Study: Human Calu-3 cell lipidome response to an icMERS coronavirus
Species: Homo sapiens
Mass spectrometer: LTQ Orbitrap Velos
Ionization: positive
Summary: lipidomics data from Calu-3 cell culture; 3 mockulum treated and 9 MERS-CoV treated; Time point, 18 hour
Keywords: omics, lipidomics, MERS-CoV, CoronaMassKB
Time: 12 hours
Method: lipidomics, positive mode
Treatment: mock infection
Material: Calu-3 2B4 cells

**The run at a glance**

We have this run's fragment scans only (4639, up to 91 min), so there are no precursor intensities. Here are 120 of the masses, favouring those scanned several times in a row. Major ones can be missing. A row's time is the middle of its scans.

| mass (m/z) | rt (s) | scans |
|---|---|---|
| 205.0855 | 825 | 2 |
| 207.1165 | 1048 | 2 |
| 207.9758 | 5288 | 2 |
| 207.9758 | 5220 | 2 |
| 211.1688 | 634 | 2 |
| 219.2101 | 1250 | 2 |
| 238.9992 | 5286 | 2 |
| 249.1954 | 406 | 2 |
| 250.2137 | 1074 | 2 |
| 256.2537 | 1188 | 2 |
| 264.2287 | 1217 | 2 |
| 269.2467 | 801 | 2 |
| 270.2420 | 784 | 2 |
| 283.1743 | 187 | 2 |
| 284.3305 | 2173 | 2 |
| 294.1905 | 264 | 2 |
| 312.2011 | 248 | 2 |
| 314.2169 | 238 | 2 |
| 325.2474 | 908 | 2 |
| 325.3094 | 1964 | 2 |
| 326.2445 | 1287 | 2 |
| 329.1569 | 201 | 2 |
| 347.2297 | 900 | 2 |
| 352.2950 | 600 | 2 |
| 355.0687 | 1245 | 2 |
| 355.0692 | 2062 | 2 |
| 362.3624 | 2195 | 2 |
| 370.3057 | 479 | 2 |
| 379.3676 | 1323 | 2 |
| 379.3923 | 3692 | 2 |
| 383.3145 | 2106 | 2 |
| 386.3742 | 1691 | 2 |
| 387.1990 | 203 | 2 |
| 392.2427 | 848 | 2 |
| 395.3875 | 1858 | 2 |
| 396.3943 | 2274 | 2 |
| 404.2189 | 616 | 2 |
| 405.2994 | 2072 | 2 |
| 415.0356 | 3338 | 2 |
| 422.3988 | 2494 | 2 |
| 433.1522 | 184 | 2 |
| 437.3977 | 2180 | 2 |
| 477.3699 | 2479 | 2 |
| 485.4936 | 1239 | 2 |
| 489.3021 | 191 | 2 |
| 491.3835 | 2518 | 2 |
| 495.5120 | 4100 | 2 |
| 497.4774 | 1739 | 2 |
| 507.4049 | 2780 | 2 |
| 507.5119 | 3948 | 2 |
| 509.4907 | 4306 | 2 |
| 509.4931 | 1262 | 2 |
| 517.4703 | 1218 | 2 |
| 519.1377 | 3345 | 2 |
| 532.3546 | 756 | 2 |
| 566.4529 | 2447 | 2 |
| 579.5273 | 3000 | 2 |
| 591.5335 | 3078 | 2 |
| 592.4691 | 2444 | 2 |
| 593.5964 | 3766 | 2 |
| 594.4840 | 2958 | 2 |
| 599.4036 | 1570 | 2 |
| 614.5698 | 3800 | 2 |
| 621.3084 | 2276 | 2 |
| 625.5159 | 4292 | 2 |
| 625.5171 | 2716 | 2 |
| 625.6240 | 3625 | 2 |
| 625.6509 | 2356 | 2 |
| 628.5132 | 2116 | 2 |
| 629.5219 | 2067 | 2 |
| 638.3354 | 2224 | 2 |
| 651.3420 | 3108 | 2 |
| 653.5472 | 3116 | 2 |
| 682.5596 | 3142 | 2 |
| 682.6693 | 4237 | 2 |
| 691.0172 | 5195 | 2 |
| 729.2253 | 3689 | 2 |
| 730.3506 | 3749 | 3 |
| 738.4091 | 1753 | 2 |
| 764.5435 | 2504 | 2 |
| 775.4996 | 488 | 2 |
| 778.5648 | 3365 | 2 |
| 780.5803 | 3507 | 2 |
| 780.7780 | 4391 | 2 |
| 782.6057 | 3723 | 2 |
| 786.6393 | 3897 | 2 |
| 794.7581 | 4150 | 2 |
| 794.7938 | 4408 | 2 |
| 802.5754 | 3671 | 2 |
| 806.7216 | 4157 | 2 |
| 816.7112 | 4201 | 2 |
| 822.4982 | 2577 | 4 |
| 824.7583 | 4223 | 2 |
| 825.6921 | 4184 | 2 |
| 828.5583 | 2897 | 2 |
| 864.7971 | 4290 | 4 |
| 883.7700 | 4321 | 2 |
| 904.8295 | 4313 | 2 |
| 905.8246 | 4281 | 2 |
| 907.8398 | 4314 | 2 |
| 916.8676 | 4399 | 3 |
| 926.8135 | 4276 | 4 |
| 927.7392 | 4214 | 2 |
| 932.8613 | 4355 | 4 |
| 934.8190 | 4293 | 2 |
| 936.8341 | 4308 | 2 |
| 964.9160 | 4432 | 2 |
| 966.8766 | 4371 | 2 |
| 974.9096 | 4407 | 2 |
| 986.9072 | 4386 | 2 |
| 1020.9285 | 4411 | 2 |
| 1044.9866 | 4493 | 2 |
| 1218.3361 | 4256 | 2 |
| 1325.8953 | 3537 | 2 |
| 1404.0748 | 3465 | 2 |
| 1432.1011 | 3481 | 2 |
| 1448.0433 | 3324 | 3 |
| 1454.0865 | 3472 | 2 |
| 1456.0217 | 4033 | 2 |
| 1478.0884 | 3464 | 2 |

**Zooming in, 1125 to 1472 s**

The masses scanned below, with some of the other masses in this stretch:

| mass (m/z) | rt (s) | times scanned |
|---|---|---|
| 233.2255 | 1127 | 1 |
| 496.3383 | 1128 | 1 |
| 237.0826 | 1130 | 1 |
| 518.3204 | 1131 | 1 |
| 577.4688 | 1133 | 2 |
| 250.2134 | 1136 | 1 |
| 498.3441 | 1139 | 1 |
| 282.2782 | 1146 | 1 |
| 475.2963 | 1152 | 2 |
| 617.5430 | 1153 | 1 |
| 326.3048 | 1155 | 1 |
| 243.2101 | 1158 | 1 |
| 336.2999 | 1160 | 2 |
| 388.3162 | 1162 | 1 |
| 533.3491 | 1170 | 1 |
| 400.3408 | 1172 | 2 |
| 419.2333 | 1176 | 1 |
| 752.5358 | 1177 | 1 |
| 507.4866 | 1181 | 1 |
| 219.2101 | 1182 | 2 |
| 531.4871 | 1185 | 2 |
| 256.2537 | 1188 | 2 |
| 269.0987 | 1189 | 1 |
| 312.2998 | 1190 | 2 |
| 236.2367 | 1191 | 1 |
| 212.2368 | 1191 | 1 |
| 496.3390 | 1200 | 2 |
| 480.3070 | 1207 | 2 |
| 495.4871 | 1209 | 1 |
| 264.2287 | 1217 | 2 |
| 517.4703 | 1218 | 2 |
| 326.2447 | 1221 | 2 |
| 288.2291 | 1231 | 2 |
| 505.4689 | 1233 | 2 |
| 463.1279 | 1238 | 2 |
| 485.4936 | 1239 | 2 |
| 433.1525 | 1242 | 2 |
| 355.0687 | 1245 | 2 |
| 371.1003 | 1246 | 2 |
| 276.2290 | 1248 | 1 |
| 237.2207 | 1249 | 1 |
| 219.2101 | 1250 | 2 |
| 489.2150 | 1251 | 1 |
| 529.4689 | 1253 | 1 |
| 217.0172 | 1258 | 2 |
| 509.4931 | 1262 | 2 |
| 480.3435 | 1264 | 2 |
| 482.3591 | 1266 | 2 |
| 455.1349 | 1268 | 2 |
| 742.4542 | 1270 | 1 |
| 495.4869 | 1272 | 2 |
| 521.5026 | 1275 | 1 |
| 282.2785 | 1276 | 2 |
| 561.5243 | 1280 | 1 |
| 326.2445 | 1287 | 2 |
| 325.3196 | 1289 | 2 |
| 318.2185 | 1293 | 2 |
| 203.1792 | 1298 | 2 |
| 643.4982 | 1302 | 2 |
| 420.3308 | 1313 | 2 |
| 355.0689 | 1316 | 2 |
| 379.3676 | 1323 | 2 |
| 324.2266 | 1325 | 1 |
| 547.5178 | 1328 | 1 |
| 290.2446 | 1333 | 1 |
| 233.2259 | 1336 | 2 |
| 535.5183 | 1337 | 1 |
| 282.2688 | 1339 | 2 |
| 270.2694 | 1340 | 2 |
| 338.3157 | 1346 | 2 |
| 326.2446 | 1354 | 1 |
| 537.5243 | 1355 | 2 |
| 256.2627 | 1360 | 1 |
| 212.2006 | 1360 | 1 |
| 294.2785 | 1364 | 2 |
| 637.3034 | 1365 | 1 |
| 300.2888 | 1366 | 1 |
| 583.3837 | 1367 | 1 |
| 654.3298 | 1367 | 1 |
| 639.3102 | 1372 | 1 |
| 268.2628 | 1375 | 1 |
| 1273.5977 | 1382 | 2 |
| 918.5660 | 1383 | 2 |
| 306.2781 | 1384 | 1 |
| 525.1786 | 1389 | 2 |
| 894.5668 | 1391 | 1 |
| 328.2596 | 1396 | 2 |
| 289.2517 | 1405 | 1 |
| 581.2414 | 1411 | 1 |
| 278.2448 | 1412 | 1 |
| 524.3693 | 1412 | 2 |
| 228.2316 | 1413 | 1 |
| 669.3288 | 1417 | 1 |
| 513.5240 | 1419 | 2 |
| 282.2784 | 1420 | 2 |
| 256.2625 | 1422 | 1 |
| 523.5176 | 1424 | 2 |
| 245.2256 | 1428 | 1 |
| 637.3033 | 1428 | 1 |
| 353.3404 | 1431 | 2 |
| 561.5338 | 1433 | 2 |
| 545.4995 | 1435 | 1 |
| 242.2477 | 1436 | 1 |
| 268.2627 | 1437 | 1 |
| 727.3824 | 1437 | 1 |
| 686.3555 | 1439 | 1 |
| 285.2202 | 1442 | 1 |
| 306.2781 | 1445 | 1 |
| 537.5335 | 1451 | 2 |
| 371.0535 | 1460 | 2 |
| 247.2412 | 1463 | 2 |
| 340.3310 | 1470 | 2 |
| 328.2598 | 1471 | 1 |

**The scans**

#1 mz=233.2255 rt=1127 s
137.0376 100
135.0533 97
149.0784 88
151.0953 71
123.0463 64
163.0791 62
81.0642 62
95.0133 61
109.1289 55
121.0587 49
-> Composition C17H29+; not identified further. A better scan would help confirm this. Some main peaks are unassigned, so the spectrum may be mixed.

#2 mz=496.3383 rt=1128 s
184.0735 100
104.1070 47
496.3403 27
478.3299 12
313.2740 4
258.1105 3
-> [M+H]+ of LPC 16:0, C24H50NO7P (rule-based lipid annotation). Branching and the place of the chain on the backbone are not determined.

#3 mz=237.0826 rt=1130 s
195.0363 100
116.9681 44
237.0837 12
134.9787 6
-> Reads as inorganic or metal-containing ion.

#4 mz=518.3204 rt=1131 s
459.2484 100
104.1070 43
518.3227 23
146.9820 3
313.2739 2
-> Comes out with scan 2, and together they fit one molecule, C24H50NO7P, as [M+H]+ there and [M+Na]+ here. Mass differences fit C3H9N to 459.2484. Likely the lipid LPC 16:0 (C24H50NO7P, [M+Na]+).

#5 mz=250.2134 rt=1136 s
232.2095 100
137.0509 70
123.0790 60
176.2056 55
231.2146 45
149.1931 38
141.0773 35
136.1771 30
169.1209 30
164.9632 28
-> Unknown.

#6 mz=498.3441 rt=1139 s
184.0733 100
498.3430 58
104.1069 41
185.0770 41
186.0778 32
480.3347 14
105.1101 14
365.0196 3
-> Mass differences fit H2O to 480.3347. Ion formula probably C24H51NO7P+. The selected precursor is its M+2 isotope peak.

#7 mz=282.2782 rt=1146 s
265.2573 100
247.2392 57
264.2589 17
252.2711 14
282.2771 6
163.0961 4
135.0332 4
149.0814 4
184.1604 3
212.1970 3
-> Ion formula probably C18H36NO+. Some main peaks are unassigned, so the spectrum may be mixed.

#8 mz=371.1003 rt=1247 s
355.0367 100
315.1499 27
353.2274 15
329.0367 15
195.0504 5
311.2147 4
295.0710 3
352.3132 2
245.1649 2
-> Reads as siloxane background ion. A better scan would help confirm this.

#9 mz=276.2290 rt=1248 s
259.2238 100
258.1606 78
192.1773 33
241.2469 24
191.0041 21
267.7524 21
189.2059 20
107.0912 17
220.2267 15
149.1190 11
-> Composition C16H31NNaO+; not identified further. Another ion of the same compound would help confirm this. Some main peaks are unassigned, so the spectrum may be mixed.

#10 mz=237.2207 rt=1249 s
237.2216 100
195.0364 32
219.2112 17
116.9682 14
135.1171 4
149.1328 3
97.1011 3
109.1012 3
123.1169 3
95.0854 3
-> Mass differences fit H2O to 219.2112. Composition C16H29O+; not identified further.

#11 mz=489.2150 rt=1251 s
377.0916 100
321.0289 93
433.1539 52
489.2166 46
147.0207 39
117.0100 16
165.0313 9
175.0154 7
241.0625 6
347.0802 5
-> Mass differences fit C4H8 to 433.1539. Ranked ion formulas (unconfirmed): C28H35NaO4P+, score 0.19.

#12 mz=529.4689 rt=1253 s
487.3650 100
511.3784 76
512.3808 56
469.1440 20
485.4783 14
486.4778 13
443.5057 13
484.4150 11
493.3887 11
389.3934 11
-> Ion formula probably C32H62N2NaO2+. Another ion of the same compound would help confirm this. Some main peaks are unassigned, so the spectrum may be mixed.

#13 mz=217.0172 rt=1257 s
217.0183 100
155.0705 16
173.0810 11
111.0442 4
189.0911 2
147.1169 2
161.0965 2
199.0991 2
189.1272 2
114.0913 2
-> By mass alone: 111.0442 C6H7O2+.

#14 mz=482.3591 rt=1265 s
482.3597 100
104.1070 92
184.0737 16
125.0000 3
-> Likely the lipid LPC O-16:0 (C24H52NO6P, [M+H]+).

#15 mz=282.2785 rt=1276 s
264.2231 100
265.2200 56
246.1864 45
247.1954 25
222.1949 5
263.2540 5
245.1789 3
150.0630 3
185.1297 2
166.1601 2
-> Ion formula probably C18H36NO+. Some main peaks are unassigned, so the spectrum may be mixed.

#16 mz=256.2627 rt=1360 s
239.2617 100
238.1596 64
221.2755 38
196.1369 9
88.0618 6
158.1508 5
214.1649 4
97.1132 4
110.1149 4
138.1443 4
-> Ion formula probably C16H34NO+.

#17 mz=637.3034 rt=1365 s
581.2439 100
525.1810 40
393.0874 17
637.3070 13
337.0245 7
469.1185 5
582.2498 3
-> Mass differences fit C4H8 to 581.2439. Ion formula probably C33H51O8P2+. Another ion of the same compound would help confirm this.

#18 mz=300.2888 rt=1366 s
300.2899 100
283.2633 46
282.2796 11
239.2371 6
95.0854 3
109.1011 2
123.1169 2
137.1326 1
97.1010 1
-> Mass differences fit NH3 to 283.2633, H2O to 282.2796. Likely Palmitoylethanolamide, CCCCCCCCCCCCCCCC(=O)NCCO or a close isomer (C18H37NO2, [M+H]+).

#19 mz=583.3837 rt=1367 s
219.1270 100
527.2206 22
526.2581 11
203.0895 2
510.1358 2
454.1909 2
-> Ion formula probably C33H51N4O5+. Another ion of the same compound would help confirm this.

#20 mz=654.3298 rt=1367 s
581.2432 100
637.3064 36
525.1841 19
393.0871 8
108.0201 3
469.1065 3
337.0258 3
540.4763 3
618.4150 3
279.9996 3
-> Mass differences fit NH3 to 637.3064. Ion formula probably C33H54NO8P2+.
Ranked candidates for C33H50O8P2 [M+NH4]+:
CC(C)(C)c1ccc(OP2(=O)OCC3(CO2)COP(=O)(Oc2ccc(C(C)(C)C)cc2C(C)(C)C)OC3)c(C(C)(C)C)c1, p=0.33
something else, p=0.67

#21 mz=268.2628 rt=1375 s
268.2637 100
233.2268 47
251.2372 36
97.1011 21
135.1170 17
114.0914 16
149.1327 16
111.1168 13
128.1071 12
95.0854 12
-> Mass differences fit NH3 to 251.2372, H2O + NH3 to 233.2268. A weak lead: FA 17:1 amide, C17H33NO, [M+H]+.

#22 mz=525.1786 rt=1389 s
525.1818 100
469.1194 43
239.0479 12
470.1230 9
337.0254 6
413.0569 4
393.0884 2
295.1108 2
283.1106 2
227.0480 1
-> Mass differences fit C4H8 to 469.1194. C25H35O8P2+; most likely C25H34O8P2 as [M+H]+. No structure assigned.
Ranked candidates for C25H34O8P2 [M+H]+:
CC(C)(C)c1ccc(OP2(=O)OCC3(CO2)COP(=O)(Oc2ccc(C(C)(C)C)cc2)OC3)cc1 (in silico), p=0.12
CC(C)(C)c1ccccc1OP1(=O)OCC2(CO1)COP(=O)(Oc1ccccc1C(C)(C)C)OC2 (in silico), p=0.05
something else, p=0.83

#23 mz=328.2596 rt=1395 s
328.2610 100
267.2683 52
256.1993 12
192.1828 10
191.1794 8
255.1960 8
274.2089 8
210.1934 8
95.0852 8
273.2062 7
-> A weak lead: FA 20:3 amide, C20H35NO, [M+Na]+. Another ion of the same compound would help confirm this.

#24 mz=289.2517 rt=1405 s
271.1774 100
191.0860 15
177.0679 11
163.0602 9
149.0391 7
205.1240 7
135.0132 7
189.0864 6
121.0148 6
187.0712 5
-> Composition C20H33O+; not identified further. A better scan would help confirm this. Some main peaks are unassigned, so the spectrum may be mixed.

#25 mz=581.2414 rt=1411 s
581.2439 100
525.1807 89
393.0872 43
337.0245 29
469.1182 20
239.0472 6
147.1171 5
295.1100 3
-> Mass differences fit C4H8 to 525.1807. By mass alone: 147.1171 C11H15+. Ranked ion formulas (unconfirmed): C30H37N4O6S+, score 0.12.

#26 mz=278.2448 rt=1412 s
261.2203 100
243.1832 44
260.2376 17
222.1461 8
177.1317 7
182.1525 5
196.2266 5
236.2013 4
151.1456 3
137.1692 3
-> Mass differences fit NH3 to 261.2203. Ion formula probably C16H33NNaO+. Another ion of the same compound would help confirm this.

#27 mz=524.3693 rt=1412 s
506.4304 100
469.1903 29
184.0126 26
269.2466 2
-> Ion formula probably C26H55NO7P+. A better scan would help confirm this. Some main peaks are unassigned, so the spectrum may be mixed.

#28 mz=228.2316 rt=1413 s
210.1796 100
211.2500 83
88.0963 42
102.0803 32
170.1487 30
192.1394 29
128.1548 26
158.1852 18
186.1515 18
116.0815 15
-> Ion formula probably C14H30NO+. Some main peaks are unassigned, so the spectrum may be mixed.

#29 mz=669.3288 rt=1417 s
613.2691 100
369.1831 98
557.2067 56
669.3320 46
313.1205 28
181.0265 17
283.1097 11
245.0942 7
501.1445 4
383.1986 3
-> Mass differences fit C4H8 to 613.2691. Ranked ion formulas (unconfirmed): C41H46N2NaO5+, score 0.24.

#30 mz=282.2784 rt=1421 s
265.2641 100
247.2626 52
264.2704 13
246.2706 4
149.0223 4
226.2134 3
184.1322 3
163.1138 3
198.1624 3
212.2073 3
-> Ion formula probably C18H36NO+. Some main peaks are unassigned, so the spectrum may be mixed.

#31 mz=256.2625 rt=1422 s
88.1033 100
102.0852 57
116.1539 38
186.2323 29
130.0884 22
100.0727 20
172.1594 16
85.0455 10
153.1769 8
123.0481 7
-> Ion formula probably C16H34NO+. A better scan would help confirm this.

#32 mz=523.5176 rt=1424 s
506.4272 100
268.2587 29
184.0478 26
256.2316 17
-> Ion formula probably C33H67N2O2+. A better scan would help confirm this. Some main peaks are unassigned, so the spectrum may be mixed.

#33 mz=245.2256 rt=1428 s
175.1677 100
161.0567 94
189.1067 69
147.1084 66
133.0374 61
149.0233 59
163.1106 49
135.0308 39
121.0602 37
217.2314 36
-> Composition C18H29+; not identified further. A better scan would help confirm this. Some main peaks are unassigned, so the spectrum may be mixed.

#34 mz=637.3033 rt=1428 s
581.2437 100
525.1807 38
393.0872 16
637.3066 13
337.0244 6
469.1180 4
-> Mass differences fit C4H8 to 581.2437. Ranked ion formulas (unconfirmed): C27H50NaO15+, score 0.44.

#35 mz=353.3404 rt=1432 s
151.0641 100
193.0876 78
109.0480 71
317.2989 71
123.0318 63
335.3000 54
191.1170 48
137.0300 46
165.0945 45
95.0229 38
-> Composition C23H45O2+; not identified further. A better scan would help confirm this. Some main peaks are unassigned, so the spectrum may be mixed.

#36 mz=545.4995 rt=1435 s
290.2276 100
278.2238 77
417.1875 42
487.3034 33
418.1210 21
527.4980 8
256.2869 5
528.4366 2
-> Ion formula probably C33H66N2NaO2+. Another ion of the same compound would help confirm this. Some main peaks are unassigned, so the spectrum may be mixed.

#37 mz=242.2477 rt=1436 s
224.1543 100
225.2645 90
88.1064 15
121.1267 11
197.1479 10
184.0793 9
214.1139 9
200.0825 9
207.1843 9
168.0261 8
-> Ion formula probably C15H32NO+. A better scan would help confirm this. Some main peaks are unassigned, so the spectrum may be mixed.

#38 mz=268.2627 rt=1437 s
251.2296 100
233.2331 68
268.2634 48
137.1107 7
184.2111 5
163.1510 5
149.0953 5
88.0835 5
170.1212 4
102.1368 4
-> Ion formula probably C17H34NO+. May be an in-source fragment. Some main peaks are unassigned, so the spectrum may be mixed.

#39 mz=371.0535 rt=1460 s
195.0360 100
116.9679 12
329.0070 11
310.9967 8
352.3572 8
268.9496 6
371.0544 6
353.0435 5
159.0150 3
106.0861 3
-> Reads as metal adduct ion.

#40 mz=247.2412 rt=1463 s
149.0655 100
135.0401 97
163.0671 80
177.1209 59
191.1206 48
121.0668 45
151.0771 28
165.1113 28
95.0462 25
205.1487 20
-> Composition C18H31+; not identified further. A better scan would help confirm this. Some main peaks are unassigned, so the spectrum may be mixed.

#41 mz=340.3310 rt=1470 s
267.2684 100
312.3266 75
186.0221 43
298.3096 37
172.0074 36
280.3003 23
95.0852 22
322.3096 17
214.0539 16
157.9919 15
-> By mass alone: 95.0852 C7H11+.

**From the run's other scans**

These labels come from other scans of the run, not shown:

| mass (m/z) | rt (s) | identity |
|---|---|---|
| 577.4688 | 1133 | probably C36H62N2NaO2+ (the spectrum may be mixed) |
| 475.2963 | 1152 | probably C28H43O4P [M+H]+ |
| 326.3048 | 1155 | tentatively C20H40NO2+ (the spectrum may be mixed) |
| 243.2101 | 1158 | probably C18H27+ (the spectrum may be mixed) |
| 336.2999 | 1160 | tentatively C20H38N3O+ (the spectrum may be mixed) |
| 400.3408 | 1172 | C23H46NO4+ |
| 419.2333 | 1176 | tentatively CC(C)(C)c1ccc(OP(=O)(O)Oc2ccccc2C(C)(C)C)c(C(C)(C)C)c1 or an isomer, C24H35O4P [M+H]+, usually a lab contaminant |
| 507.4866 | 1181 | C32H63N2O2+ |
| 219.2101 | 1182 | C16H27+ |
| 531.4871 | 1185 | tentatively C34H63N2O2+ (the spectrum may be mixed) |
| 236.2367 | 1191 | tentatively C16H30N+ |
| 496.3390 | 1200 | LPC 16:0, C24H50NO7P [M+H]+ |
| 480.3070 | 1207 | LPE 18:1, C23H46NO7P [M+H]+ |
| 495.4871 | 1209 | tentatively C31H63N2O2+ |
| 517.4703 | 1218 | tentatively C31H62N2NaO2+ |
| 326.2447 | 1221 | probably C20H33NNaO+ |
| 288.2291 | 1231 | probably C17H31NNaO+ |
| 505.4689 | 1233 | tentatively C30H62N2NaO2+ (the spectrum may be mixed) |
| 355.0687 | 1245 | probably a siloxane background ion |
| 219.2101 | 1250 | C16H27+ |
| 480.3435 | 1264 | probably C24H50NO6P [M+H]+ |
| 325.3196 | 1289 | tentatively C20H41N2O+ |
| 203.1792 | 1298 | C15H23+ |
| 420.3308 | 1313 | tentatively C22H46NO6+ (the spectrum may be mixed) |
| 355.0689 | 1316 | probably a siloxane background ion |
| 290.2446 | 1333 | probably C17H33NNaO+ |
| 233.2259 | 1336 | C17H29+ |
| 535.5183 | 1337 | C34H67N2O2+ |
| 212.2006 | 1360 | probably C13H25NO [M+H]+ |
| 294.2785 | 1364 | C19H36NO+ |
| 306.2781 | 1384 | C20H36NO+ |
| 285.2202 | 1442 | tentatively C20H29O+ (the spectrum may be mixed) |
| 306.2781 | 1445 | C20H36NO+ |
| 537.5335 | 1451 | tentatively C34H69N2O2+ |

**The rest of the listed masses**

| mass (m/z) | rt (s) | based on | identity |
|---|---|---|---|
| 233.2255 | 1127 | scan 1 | probably C17H29+ (the spectrum may be mixed) |
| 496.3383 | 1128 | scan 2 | LPC 16:0, C24H50NO7P [M+H]+ |
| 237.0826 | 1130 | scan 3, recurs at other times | probably an inorganic or metal-containing ion (perhaps background, or a peak's tail) |
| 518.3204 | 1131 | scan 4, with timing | probably [M+Na]+ of the molecule that gives 496.3383 (LPC 16:0) |
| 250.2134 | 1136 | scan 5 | unlabelled |
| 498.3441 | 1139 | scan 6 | perhaps an isotope peak of C24H51NO7P+ |
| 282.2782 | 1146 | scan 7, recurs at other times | tentatively C18H36NO+ (the spectrum may be mixed) (perhaps background, or a peak's tail) |
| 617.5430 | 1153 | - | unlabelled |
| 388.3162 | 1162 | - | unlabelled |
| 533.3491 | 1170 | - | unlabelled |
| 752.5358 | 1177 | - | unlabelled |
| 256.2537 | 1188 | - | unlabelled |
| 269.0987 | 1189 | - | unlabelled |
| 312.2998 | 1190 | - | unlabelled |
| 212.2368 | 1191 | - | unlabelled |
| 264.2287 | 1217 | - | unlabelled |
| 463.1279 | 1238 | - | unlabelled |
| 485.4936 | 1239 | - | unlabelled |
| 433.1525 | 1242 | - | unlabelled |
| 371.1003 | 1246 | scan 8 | probably a siloxane background ion |
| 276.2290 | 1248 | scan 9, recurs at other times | probably C16H31NNaO+ (the spectrum may be mixed) (perhaps background, or a peak's tail) |
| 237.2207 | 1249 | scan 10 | probably C16H29O+ |
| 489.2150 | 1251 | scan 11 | unlabelled |
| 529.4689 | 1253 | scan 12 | tentatively C32H62N2NaO2+ (the spectrum may be mixed) |
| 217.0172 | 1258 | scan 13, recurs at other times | unlabelled (perhaps background, or a peak's tail) |
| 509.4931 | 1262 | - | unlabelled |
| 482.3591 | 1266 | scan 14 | likely LPC O-16:0, C24H52NO6P [M+H]+ |
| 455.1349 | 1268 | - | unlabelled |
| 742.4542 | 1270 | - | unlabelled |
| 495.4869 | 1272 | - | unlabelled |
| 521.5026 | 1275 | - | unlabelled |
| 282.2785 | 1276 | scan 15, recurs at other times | tentatively C18H36NO+ (the spectrum may be mixed) (perhaps background, or a peak's tail) |
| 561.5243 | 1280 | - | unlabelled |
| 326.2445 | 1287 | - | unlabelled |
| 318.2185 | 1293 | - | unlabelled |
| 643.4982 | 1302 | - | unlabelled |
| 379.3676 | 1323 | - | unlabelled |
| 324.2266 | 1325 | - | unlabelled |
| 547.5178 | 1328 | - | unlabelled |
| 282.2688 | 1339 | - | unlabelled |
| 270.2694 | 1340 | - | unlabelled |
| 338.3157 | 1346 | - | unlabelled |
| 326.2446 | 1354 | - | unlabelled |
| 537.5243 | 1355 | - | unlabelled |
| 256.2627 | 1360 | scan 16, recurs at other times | tentatively C16H34NO+ (perhaps background, or a peak's tail) |
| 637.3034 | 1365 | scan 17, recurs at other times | tentatively C33H51O8P2+ (perhaps background, or a peak's tail) |
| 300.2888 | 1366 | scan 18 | likely Palmitoylethanolamide or an isomer, C18H37NO2 [M+H]+ |
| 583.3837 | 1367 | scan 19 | tentatively C33H51N4O5+ |
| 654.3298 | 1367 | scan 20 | tentatively C33H54NO8P2+ |
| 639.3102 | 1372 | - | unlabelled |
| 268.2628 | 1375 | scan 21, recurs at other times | tentatively FA 17:1 amide, C17H33NO [M+H]+, usually a lab contaminant (perhaps background, or a peak's tail) |
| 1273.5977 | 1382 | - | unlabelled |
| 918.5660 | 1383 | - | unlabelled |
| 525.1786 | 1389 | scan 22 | probably C25H34O8P2 [M+H]+ |
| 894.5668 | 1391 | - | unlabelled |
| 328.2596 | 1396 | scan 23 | tentatively FA 20:3 amide, C20H35NO [M+Na]+ |
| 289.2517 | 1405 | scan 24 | probably C20H33O+ (the spectrum may be mixed) |
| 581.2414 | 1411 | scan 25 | unlabelled |
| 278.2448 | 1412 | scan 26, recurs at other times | tentatively C16H33NNaO+ (perhaps background, or a peak's tail) |
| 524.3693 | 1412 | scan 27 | tentatively C26H55NO7P+ (the spectrum may be mixed) |
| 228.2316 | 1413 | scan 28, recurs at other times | tentatively C14H30NO+ (the spectrum may be mixed) (perhaps background, or a peak's tail) |
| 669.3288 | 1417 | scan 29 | unlabelled |
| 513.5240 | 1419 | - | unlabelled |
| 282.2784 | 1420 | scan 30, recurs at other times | tentatively C18H36NO+ (the spectrum may be mixed) (perhaps background, or a peak's tail) |
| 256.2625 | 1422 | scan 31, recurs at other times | tentatively C16H34NO+ (perhaps background, or a peak's tail) |
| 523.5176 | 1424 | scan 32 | tentatively C33H67N2O2+ (the spectrum may be mixed) |
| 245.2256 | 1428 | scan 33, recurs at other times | probably C18H29+ (the spectrum may be mixed) (perhaps background, or a peak's tail) |
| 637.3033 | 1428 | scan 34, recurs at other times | unlabelled (perhaps background, or a peak's tail) |
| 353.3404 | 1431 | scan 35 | probably C23H45O2+ (the spectrum may be mixed) |
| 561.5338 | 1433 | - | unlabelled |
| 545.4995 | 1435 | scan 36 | tentatively C33H66N2NaO2+ (the spectrum may be mixed) |
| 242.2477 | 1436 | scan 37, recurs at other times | tentatively C15H32NO+ (the spectrum may be mixed) (perhaps background, or a peak's tail) |
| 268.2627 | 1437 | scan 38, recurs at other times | tentatively C17H34NO+ (the spectrum may be mixed) (perhaps background, or a peak's tail) |
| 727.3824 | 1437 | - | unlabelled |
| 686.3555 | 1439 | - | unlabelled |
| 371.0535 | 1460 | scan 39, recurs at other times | probably a metal adduct ion (perhaps background, or a peak's tail) |
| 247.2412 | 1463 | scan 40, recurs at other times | probably C18H31+ (the spectrum may be mixed) (perhaps background, or a peak's tail) |
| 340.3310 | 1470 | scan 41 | unlabelled |
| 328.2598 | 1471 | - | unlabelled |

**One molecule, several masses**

- At 1128 s, 2 masses probably come from one molecule, LPC 16:0 (C24H50NO7P): 496.3383 [M+H]+ and 518.3204 [M+Na]+.